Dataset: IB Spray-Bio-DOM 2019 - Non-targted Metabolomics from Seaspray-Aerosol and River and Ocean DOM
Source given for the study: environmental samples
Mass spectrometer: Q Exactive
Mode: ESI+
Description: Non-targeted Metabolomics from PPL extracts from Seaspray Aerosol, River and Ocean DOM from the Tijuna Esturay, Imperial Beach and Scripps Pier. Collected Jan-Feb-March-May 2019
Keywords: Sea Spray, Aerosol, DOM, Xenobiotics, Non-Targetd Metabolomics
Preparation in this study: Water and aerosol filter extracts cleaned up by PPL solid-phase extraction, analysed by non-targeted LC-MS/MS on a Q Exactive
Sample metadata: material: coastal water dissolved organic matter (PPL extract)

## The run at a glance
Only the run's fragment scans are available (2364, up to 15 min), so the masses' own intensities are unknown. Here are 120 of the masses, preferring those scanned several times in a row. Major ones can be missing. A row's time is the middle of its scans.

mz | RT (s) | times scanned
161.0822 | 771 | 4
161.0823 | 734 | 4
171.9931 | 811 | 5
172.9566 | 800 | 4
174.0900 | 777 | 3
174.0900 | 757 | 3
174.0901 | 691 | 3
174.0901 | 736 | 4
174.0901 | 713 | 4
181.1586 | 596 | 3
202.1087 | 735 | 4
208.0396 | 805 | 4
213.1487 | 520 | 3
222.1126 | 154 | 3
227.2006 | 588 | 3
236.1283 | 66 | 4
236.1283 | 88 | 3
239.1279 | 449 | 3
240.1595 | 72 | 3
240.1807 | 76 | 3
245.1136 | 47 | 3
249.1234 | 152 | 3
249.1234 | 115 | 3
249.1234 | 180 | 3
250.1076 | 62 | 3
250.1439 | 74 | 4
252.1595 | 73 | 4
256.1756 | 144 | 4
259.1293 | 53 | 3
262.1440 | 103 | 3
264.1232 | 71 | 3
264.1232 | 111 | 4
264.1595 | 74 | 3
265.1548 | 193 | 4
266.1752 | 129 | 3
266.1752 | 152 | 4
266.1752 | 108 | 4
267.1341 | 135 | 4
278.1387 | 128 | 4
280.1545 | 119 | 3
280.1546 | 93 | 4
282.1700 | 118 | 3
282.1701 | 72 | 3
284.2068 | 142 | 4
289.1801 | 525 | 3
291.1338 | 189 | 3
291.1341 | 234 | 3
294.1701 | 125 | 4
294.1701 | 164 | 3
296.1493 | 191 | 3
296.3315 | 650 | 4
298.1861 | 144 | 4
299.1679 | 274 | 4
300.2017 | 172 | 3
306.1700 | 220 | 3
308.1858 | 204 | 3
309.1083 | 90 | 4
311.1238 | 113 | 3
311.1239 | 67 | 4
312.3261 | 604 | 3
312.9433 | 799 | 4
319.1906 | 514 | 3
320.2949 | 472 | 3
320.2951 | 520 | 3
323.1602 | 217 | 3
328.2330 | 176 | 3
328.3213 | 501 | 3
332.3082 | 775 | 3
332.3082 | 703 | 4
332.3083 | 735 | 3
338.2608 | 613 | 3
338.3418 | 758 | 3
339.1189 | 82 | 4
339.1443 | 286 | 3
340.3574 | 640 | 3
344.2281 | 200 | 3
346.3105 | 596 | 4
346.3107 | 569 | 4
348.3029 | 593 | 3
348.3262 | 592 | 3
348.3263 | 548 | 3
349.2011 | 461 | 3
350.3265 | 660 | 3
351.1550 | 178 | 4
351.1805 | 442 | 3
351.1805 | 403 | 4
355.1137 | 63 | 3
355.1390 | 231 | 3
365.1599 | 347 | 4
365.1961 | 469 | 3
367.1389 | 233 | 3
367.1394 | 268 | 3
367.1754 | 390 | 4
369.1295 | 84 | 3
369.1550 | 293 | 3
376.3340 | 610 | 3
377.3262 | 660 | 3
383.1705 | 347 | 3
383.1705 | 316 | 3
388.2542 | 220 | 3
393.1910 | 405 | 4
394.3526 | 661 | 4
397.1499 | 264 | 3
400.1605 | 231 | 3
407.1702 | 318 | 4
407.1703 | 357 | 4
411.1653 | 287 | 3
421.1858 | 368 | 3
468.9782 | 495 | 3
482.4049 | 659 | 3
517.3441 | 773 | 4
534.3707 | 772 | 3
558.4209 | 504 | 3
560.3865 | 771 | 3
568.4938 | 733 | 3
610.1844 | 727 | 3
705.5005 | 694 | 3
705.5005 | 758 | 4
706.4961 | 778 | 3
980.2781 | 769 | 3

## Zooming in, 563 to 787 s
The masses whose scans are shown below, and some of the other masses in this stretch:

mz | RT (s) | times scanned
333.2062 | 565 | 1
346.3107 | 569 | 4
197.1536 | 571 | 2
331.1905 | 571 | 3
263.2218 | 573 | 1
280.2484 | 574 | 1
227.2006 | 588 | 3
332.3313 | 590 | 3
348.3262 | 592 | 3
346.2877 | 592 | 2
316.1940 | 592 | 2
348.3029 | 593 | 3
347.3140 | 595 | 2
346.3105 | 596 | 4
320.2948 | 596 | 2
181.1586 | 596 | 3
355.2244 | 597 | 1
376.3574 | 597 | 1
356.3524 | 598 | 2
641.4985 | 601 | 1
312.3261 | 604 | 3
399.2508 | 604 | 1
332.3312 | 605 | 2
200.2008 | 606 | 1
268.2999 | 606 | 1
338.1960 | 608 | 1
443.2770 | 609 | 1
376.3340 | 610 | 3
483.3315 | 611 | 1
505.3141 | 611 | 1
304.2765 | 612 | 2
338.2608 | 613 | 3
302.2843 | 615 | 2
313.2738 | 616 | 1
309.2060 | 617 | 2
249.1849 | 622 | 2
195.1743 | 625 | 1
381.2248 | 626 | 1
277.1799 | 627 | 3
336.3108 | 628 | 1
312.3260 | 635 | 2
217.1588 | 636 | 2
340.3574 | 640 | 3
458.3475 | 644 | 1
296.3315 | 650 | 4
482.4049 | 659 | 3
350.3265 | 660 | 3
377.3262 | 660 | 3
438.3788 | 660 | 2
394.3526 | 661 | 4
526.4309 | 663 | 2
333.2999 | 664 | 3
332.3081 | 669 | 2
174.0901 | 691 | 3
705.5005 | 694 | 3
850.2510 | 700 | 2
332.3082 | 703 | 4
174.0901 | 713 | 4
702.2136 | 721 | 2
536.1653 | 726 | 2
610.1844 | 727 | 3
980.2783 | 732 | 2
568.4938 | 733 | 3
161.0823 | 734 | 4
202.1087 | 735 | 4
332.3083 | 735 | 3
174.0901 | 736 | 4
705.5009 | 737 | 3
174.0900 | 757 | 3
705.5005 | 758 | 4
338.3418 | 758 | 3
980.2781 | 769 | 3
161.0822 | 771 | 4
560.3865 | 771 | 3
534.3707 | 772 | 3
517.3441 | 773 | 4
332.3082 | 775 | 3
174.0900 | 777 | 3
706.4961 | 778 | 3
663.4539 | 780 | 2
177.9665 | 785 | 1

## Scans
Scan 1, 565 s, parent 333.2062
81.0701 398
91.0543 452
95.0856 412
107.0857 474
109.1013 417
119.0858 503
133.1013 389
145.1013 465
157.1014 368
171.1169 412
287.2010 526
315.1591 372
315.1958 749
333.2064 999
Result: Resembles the [M+H-H2O]+ spectrum of 12,15-dihydroxy-7-methyl-8-oxabicyclo[11.3.0]hexadeca-2,10-dien-9-one (CC1CCCC=CC2CC(O)CC2C(O)C=CC(=O)O1, m/z 263.1642); the precursor differs by +C4H6O. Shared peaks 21, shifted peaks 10. Ion formula C20H29O4+. The scaffold is a hypothesis.
Peak formulas, by exact mass:
81.0701 C6H9+
91.0543 C7H7+
95.0856 C7H11+
107.0857 C8H11+
109.1013 C8H13+
119.0858 C9H11+
133.1013 C10H13+
145.1013 C11H13+
157.1014 C12H13+
171.1169 C13H15+
287.2010 C19H27O2+
315.1958 C20H27O3+
333.2064 C20H29O4+ precursor

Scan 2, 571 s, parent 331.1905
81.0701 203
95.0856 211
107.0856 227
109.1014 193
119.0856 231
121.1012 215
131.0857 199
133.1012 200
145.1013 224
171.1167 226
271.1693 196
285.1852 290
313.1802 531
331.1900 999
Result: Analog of 3,8,12,16-tetramethyl-7,18-dioxatricyclo[13.3.0.06,8]octadeca-2,11,15-trien-17-one (CC1=CCCC2(C)OC2CCC(C)=CC2OC(=O)C(C)=C2CC1); mass difference +13.9793, +O -H2. 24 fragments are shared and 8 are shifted. Formula C20H26O4, [M+H]+. Treat the relationship as a lead only.
Peak formulas, by exact mass:
81.0701 C6H9+
95.0856 C7H11+
107.0856 C8H11+
109.1014 C8H13+
119.0856 C9H11+
121.1012 C9H13+
131.0857 C10H11+
133.1012 C10H13+
145.1013 C11H13+
171.1167 C13H15+
271.1693 C18H23O2+
285.1852 C19H25O2+
313.1802 C20H25O3+
331.1900 C20H27O4+ precursor

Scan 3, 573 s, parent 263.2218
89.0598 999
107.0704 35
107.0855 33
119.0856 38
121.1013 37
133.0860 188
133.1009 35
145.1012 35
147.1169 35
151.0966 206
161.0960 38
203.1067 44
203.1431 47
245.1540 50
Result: Tentatively 2-[2-(2-octoxyethoxy)ethoxy]ethanol, CCCCCCCCOCCOCCOCCO or a related isomer (C14H30O4, [M+H]+). Class: Organooxygen compounds.
Peak formulas, by exact mass:
151.0966 C6H15O4+
Ranked candidates for C14H30O4 [M+H]+:
2-[2-(2-octoxyethoxy)ethoxy]ethanol, CCCCCCCCOCCOCCOCCO (0.20)
none of these (0.80)

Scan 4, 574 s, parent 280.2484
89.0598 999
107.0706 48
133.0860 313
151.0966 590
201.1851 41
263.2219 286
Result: Comes out with scan 3, and together they fit one molecule, C14H30O4, as [M+H]+ there and [M+NH4]+ here. That would make the ion C14H34NO4+.
Peak formulas, by exact mass:
107.0706 C4H11O3+
151.0966 C6H15O4+
201.1851 C12H25O2+
263.2219 C14H31O4+
Ranked candidates for C14H30O4 [M+NH4]+:
2-[2-(2-octoxyethoxy)ethoxy]ethanol, CCCCCCCCOCCOCCOCCO (0.43)
none of these (0.57)

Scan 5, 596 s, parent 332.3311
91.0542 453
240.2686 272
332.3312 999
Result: Benzyl-dimethyl-tetradecylammonium, CCCCCCCCCCCCCC[N+](C)(C)Cc1ccccc1 or a close isomer (C23H42N, [M]+). Class: Benzene and substituted derivatives.
Peak formulas, by exact mass:
91.0542 C7H7+
240.2686 C16H34N+
332.3312 C23H42N+ precursor

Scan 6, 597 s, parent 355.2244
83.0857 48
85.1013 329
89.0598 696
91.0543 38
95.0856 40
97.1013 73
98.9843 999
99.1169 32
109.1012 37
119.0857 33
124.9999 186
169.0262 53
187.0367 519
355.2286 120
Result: Tentatively 2-(2-dodecoxyethoxy)ethyl dihydrogen phosphate, CCCCCCCCCCCCOCCOCCOP(=O)(O)O or a related isomer (C16H35O6P, [M+H]+).
Peak formulas, by exact mass:
83.0857 C6H11+
85.1013 C6H13+
89.0598 C4H9O2+
95.0856 C7H11+
97.1013 C7H13+
98.9843 H4O4P+
124.9999 C2H6O4P+
169.0262 C4H10O5P+
187.0367 C4H12O6P+
355.2286 C16H36O6P+ precursor
Ranked candidates for C16H35O6P [M+H]+:
2-(2-dodecoxyethoxy)ethyl dihydrogen phosphate, CCCCCCCCCCCCOCCOCCOP(=O)(O)O (0.27)
none of these (0.73)

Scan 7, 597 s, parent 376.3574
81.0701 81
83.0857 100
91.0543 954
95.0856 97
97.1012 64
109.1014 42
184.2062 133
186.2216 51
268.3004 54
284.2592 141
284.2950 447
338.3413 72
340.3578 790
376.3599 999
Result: Composition C25H46NO+; not identified further.
Peak formulas, by exact mass:
81.0701 C6H9+
83.0857 C6H11+
91.0543 C7H7+
95.0856 C7H11+
97.1012 C7H13+
109.1014 C8H13+
184.2062 C12H26N+
186.2216 C12H28N+
268.3004 C18H38N+
284.2950 C18H38NO+
338.3413 C22H44NO+
376.3599 C25H46NO+ precursor

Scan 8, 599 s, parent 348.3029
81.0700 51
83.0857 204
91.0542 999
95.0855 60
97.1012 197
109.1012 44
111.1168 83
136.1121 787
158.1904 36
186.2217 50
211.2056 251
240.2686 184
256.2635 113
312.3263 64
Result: Small ions: 136.1121 C9H14N+, 111.1168 C8H15+, 97.1012 C7H13+, 95.0855 C7H11+, 91.0542 C7H7+, 83.0857 C6H11+, 81.0700 C6H9+. Possible markers: 91.0542 (benzyl or tropylium).

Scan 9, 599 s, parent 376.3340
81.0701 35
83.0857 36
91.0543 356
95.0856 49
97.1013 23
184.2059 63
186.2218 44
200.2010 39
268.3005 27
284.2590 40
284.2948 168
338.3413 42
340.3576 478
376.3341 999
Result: Precursor loses HCl to 340.3576. Small ions: 95.0856 C7H11+, 91.0543 C7H7+, 83.0857 C6H11+, 81.0701 C6H9+. Possible markers: 91.0543 (benzyl or tropylium).

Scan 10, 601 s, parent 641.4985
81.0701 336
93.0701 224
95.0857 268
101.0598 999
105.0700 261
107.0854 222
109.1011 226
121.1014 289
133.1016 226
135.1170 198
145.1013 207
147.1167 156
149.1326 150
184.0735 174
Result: Ion formula probably C37H69O8+.
Peak formulas, by exact mass:
81.0701 C6H9+
93.0701 C7H9+
95.0857 C7H11+
101.0598 C5H9O2+
105.0700 C8H9+
107.0854 C8H11+
109.1011 C8H13+
121.1014 C9H13+
133.1016 C10H13+
135.1170 C10H15+
145.1013 C11H13+
147.1167 C11H15+
149.1326 C11H17+

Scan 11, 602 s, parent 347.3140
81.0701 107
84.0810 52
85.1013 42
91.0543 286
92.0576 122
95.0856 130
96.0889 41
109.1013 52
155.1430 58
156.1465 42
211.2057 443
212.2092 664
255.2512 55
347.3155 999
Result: Small ions: 109.1013 C8H13+, 95.0856 C7H11+, 91.0543 C7H7+, 85.1013 C6H13+, 84.0810 C5H10N+, 81.0701 C6H9+. Possible markers: 91.0543 (benzyl or tropylium).

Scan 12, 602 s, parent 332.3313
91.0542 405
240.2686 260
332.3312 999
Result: Benzyl-dimethyl-tetradecylammonium, CCCCCCCCCCCCCC[N+](C)(C)Cc1ccccc1 or a close isomer (C23H42N, [M]+).
Peak formulas, by exact mass:
91.0542 C7H7+
240.2686 C16H34N+
332.3312 C23H42N+ precursor

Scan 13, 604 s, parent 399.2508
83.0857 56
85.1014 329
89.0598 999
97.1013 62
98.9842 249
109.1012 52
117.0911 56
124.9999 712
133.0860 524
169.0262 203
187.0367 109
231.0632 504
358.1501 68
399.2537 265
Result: Tentatively 2-[2-(2-dodecoxyethoxy)ethoxy]ethyl dihydrogen phosphate, CCCCCCCCCCCCOCCOCCOCCOP(=O)(O)O or a related isomer (C18H39O7P, [M+H]+).
Peak formulas, by exact mass:
83.0857 C6H11+
85.1014 C6H13+
89.0598 C4H9O2+
97.1013 C7H13+
98.9842 H4O4P+
109.1012 C8H13+
117.0911 C6H13O2+
124.9999 C2H6O4P+
133.0860 C6H13O3+
169.0262 C4H10O5P+
187.0367 C4H12O6P+
231.0632 C6H16O7P+
399.2537 C18H40O7P+ precursor

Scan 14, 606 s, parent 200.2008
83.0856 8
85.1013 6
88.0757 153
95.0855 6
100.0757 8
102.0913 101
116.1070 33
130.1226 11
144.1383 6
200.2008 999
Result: Likely Dodecanamide, CCCCCCCCCCCC(N)=O or a close isomer (C12H25NO, [M+H]+).
Peak formulas, by exact mass:
83.0856 C6H11+
88.0757 C4H10NO+
100.0757 C5H10NO+
102.0913 C5H12NO+
116.1070 C6H14NO+
130.1226 C7H16NO+
200.2008 C12H26NO+ precursor

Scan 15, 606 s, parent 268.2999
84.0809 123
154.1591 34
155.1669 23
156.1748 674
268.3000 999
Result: Composition C18H38N+; not identified further.
Peak formulas, by exact mass:
84.0809 C5H10N+
154.1591 C10H20N+
156.1748 C10H22N+
268.3000 C18H38N+ precursor

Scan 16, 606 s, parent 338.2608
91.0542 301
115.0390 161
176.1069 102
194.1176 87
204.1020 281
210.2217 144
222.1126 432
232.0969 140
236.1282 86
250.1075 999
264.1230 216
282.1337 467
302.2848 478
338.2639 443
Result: Ion formula probably C21H37ClN+. Much of the strong signal is not assigned to this ion.

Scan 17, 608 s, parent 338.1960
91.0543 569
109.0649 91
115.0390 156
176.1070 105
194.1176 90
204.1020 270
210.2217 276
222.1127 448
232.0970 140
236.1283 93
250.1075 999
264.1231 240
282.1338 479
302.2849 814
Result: Ion C18H28NO5+, likely [M+H]+ of C18H27NO5; structure open. This scan alone may not settle the call.
Peak formulas, by exact mass:
91.0543 C7H7+
109.0649 C7H9O+
115.0390 C5H7O3+
176.1070 C11H14NO+
194.1176 C11H16NO2+
204.1020 C12H14NO2+
222.1127 C12H16NO3+
236.1283 C13H18NO3+
250.1075 C13H16NO4+
264.1231 C14H18NO4+
282.1338 C14H20NO5+

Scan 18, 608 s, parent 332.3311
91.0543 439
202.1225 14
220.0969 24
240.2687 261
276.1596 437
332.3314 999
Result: Tentatively Benzyl-dimethyl-tetradecylammonium, CCCCCCCCCCCCCC[N+](C)(C)Cc1ccccc1 or a related isomer (C23H42N, [M]+).
Peak formulas, by exact mass:
91.0543 C7H7+
240.2687 C16H34N+
332.3314 C23H42N+ precursor

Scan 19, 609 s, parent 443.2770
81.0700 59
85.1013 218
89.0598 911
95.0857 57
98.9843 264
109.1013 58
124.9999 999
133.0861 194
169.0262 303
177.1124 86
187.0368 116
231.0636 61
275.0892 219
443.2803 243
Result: Tentatively CCCCCCCCCCCCOCCOCCOCCOCCOP(=O)(O)O or a related isomer (C20H43O8P, [M+H]+).
Peak formulas, by exact mass:
81.0700 C6H9+
85.1013 C6H13+
89.0598 C4H9O2+
95.0857 C7H11+
98.9843 H4O4P+
109.1013 C8H13+
124.9999 C2H6O4P+
133.0861 C6H13O3+
169.0262 C4H10O5P+
177.1124 C8H17O4+
187.0368 C4H12O6P+
231.0636 C6H16O7P+
275.0892 C8H20O8P+
443.2803 C20H44O8P+ precursor

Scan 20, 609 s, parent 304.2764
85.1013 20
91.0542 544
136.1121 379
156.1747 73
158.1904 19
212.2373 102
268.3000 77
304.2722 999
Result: Precursor loses HCl to 268.3000. Small ions: 156.1747 C10H22N+, 136.1121 C9H14N+, 91.0542 C7H7+. Possible markers: 91.0542 (benzyl or tropylium).

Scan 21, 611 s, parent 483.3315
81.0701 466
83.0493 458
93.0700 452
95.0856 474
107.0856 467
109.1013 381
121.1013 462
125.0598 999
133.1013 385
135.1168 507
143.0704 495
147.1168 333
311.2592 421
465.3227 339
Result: Composition C27H47O7+; not identified further.
Peak formulas, by exact mass:
81.0701 C6H9+
83.0493 C5H7O+
93.0700 C7H9+
95.0856 C7H11+
107.0856 C8H11+
109.1013 C8H13+
121.1013 C9H13+
125.0598 C7H9O2+
133.1013 C10H13+
135.1168 C10H15+
143.0704 C7H11O3+
147.1168 C11H15+
311.2592 C19H35O3+
465.3227 C27H45O6+

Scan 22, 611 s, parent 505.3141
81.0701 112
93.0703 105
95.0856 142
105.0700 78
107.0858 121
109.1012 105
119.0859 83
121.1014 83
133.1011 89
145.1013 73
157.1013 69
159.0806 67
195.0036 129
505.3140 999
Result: Ion C27H46NaO7+, likely [M+Na]+ of C27H46O7; structure open.
Peak formulas, by exact mass:
81.0701 C6H9+
93.0703 C7H9+
95.0856 C7H11+
105.0700 C8H9+
107.0858 C8H11+
109.1012 C8H13+
119.0859 C9H11+
121.1014 C9H13+
133.1011 C10H13+
145.1013 C11H13+
157.1013 C12H13+
159.0806 C11H11O+
505.3140 C27H46NaO7+ precursor

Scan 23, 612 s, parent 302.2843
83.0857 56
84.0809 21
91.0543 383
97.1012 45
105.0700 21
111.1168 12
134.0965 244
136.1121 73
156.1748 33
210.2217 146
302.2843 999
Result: Composition C21H36N+; not identified further. Class: Benzene and substituted derivatives.
Peak formulas, by exact mass:
83.0857 C6H11+
84.0809 C5H10N+
91.0543 C7H7+
97.1012 C7H13+
105.0700 C8H9+
134.0965 C9H12N+
136.1121 C9H14N+
156.1748 C10H22N+
210.2217 C14H28N+
302.2843 C21H36N+ precursor

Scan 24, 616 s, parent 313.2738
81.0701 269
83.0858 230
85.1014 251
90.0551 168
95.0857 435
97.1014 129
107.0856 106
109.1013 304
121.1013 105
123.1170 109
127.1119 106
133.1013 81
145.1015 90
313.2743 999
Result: Likely the lipid MG 16:0 (C19H38O4, [M+H-H2O]+).
Peak formulas, by exact mass:
81.0701 C6H9+
83.0858 C6H11+
85.1014 C6H13+
95.0857 C7H11+
97.1014 C7H13+
107.0856 C8H11+
109.1013 C8H13+
121.1013 C9H13+
123.1170 C9H15+
127.1119 C8H15O+
133.1013 C10H13+
145.1015 C11H13+
313.2743 C19H37O3+ precursor

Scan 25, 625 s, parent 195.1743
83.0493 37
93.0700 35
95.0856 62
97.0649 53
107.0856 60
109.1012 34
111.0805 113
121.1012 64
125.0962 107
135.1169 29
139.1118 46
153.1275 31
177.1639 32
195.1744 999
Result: Ion C13H23O+, likely [M+H]+ of C13H22O; structure open.
Peak formulas, by exact mass:
83.0493 C5H7O+
93.0700 C7H9+
95.0856 C7H11+
97.0649 C6H9O+
107.0856 C8H11+
109.1012 C8H13+
111.0805 C7H11O+
121.1012 C9H13+
125.0962 C8H13O+
135.1169 C10H15+
139.1118 C9H15O+
153.1275 C10H17O+
177.1639 C13H21+
195.1744 C13H23O+ precursor

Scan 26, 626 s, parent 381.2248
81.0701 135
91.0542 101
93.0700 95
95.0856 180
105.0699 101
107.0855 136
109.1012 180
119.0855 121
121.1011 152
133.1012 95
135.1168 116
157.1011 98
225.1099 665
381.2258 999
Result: Ion C19H34NaO6+, likely [M+Na]+ of C19H34O6; structure open. Class: Fatty Acyls. Another ion of the same compound would help confirm this.
Peak formulas, by exact mass:
81.0701 C6H9+
91.0542 C7H7+
93.0700 C7H9+
95.0856 C7H11+
105.0699 C8H9+
107.0855 C8H11+
109.1012 C8H13+
119.0855 C9H11+
121.1011 C9H13+
133.1012 C10H13+
135.1168 C10H15+
157.1011 C12H13+
225.1099 C10H18NaO4+
381.2258 C19H34NaO6+ precursor

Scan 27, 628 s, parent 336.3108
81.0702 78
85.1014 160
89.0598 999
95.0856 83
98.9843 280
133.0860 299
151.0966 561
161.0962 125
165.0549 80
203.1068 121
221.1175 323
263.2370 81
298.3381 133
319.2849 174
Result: Triethylene Glycol Monododecyl Ether, CCCCCCCCCCCCOCCOCCOCCO or a close isomer (C18H38O4, [M+NH4]+).
Peak formulas, by exact mass:
81.0702 C6H9+
85.1014 C6H13+
95.0856 C7H11+
151.0966 C6H15O4+
319.2849 C18H39O4+
Ranked candidates for C18H38O4 [M+NH4]+:
Triethylene Glycol Monododecyl Ether, CCCCCCCCCCCCOCCOCCOCCO (0.49)
2-[2-[2-(3-methylundecoxy)ethoxy]ethoxy]ethanol, CCCCCCCCC(C)CCOCCOCCOCCO (0.03)
none of these (0.48)

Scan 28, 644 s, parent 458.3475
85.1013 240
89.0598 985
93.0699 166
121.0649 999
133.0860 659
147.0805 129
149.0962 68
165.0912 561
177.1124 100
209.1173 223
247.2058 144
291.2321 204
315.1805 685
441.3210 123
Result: Composition C25H48NO6+; not identified further.
Peak formulas, by exact mass:
85.1013 C6H13+
93.0699 C7H9+
121.0649 C8H9O+
147.0805 C10H11O+
149.0962 C10H13O+
165.0912 C10H13O2+
209.1173 C12H17O3+
247.2058 C17H27O+
315.1805 C16H27O6+
441.3210 C25H45O6+

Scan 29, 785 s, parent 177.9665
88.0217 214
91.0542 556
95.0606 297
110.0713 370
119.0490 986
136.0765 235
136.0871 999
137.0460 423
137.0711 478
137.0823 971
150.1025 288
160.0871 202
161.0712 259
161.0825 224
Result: No confident match or formula.

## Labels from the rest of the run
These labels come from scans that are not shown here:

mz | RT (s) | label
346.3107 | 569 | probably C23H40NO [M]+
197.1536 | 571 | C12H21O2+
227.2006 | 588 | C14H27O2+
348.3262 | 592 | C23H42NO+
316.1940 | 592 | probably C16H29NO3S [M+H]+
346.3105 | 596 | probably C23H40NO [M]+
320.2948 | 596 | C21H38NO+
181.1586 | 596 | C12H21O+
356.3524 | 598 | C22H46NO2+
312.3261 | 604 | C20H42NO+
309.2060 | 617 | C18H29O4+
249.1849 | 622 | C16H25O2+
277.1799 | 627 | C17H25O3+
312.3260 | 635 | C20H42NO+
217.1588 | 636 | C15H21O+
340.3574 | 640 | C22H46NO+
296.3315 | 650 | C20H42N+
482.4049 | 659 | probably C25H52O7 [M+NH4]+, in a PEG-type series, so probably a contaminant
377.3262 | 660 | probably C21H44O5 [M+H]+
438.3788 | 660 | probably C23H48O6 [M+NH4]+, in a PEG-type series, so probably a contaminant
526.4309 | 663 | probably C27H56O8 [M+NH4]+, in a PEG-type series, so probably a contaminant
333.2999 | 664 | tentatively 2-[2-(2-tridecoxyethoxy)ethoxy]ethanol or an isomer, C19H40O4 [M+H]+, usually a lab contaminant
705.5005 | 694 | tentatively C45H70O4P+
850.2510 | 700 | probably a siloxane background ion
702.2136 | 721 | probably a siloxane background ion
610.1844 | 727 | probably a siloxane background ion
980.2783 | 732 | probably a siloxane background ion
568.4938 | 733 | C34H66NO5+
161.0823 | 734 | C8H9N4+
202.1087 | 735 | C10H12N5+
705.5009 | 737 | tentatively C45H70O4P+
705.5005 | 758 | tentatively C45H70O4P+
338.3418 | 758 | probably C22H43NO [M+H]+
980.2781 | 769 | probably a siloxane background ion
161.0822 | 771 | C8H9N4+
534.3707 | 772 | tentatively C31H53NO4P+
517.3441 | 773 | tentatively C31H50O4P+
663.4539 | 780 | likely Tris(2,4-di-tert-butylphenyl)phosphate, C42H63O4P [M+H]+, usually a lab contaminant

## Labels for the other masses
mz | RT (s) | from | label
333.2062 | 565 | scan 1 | C20H29O4+
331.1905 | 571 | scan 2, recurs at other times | probably C20H26O4 [M+H]+ (perhaps background, or a peak's tail)
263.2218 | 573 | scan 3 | tentatively 2-[2-(2-octoxyethoxy)ethoxy]ethanol or an isomer, C14H30O4 [M+H]+, usually a lab contaminant
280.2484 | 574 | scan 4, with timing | probably [M+NH4]+ of the molecule that gives 263.2218 (tentatively 2-[2-(2-octoxyethoxy)ethoxy]ethanol or an isomer), usually a lab contaminant
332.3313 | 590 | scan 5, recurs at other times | Benzyl-dimethyl-tetradecylammonium or an isomer, C23H42N [M]+, usually a lab contaminant (perhaps background, or a peak's tail)
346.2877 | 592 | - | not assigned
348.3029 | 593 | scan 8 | not assigned
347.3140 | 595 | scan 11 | not assigned
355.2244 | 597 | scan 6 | tentatively 2-(2-dodecoxyethoxy)ethyl dihydrogen phosphate or an isomer, C16H35O6P [M+H]+, usually a lab contaminant
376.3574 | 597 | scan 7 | C25H46NO+
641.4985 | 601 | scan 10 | tentatively C37H69O8+
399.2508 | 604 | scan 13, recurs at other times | tentatively 2-[2-(2-dodecoxyethoxy)ethoxy]ethyl dihydrogen phosphate or an isomer, C18H39O7P [M+H]+, usually a lab contaminant (perhaps background, or a peak's tail)
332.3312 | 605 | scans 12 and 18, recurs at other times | Benzyl-dimethyl-tetradecylammonium or an isomer, C23H42N [M]+, usually a lab contaminant (perhaps background, or a peak's tail)
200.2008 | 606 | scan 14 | likely Dodecanamide or an isomer, C12H25NO [M+H]+, usually a lab contaminant
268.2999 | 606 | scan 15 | C18H38N+
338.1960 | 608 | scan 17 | probably C18H27NO5 [M+H]+
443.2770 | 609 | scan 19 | tentatively CCCCCCCCCCCCOCCOCCOCCOCCOP(=O)(O)O or an isomer, C20H43O8P [M+H]+, usually a lab contaminant
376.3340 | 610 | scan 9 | not assigned
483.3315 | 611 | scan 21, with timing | probably [M+H]+ of the molecule that gives 505.3141 (C27H46O7)
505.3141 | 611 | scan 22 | probably C27H46O7 [M+Na]+
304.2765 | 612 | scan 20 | not assigned
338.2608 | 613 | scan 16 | tentatively C21H37ClN+ (the spectrum may be mixed)
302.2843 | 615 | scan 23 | C21H36N+
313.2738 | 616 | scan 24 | likely MG 16:0, C19H38O4 [M+H-H2O]+
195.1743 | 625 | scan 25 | probably C13H22O [M+H]+
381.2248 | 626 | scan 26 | probably C19H34O6 [M+Na]+
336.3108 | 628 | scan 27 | Triethylene Glycol Monododecyl Ether or an isomer, C18H38O4 [M+NH4]+, usually a lab contaminant
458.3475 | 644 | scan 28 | C25H48NO6+, in a PEG-type series, so probably a contaminant
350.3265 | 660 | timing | probably [M+NH4]+ of the molecule that gives 333.2999 (tentatively 2-[2-(2-tridecoxyethoxy)ethoxy]ethanol or an isomer), usually a lab contaminant
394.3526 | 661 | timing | probably [M+NH4]+ of the molecule that gives 377.3262 (C21H44O5)
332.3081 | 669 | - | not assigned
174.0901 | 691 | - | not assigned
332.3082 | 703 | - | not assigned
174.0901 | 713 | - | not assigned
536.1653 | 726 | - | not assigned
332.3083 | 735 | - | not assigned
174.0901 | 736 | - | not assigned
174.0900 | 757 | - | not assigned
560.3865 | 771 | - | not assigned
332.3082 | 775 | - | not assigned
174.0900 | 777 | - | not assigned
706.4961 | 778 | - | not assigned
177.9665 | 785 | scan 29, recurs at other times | not assigned (perhaps background, or a peak's tail)

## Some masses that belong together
- At 573 s, 2 masses probably come from one molecule, tentatively 2-[2-(2-octoxyethoxy)ethoxy]ethanol or an isomer (C14H30O4), usually a lab contaminant: 263.2218 [M+H]+ and 280.2484 [M+NH4]+.
- At 611 s, 2 masses probably come from one molecule, C27H46O7: 505.3141 [M+Na]+ and 483.3315 [M+H]+.
- At 660 s, 2 masses probably come from one molecule, C21H44O5: 377.3262 [M+H]+ and 394.3526 [M+NH4]+.
- At 664 s, 2 masses probably come from one molecule, tentatively 2-[2-(2-tridecoxyethoxy)ethoxy]ethanol or an isomer (C19H40O4), usually a lab contaminant: 333.2999 [M+H]+ and 350.3265 [M+NH4]+.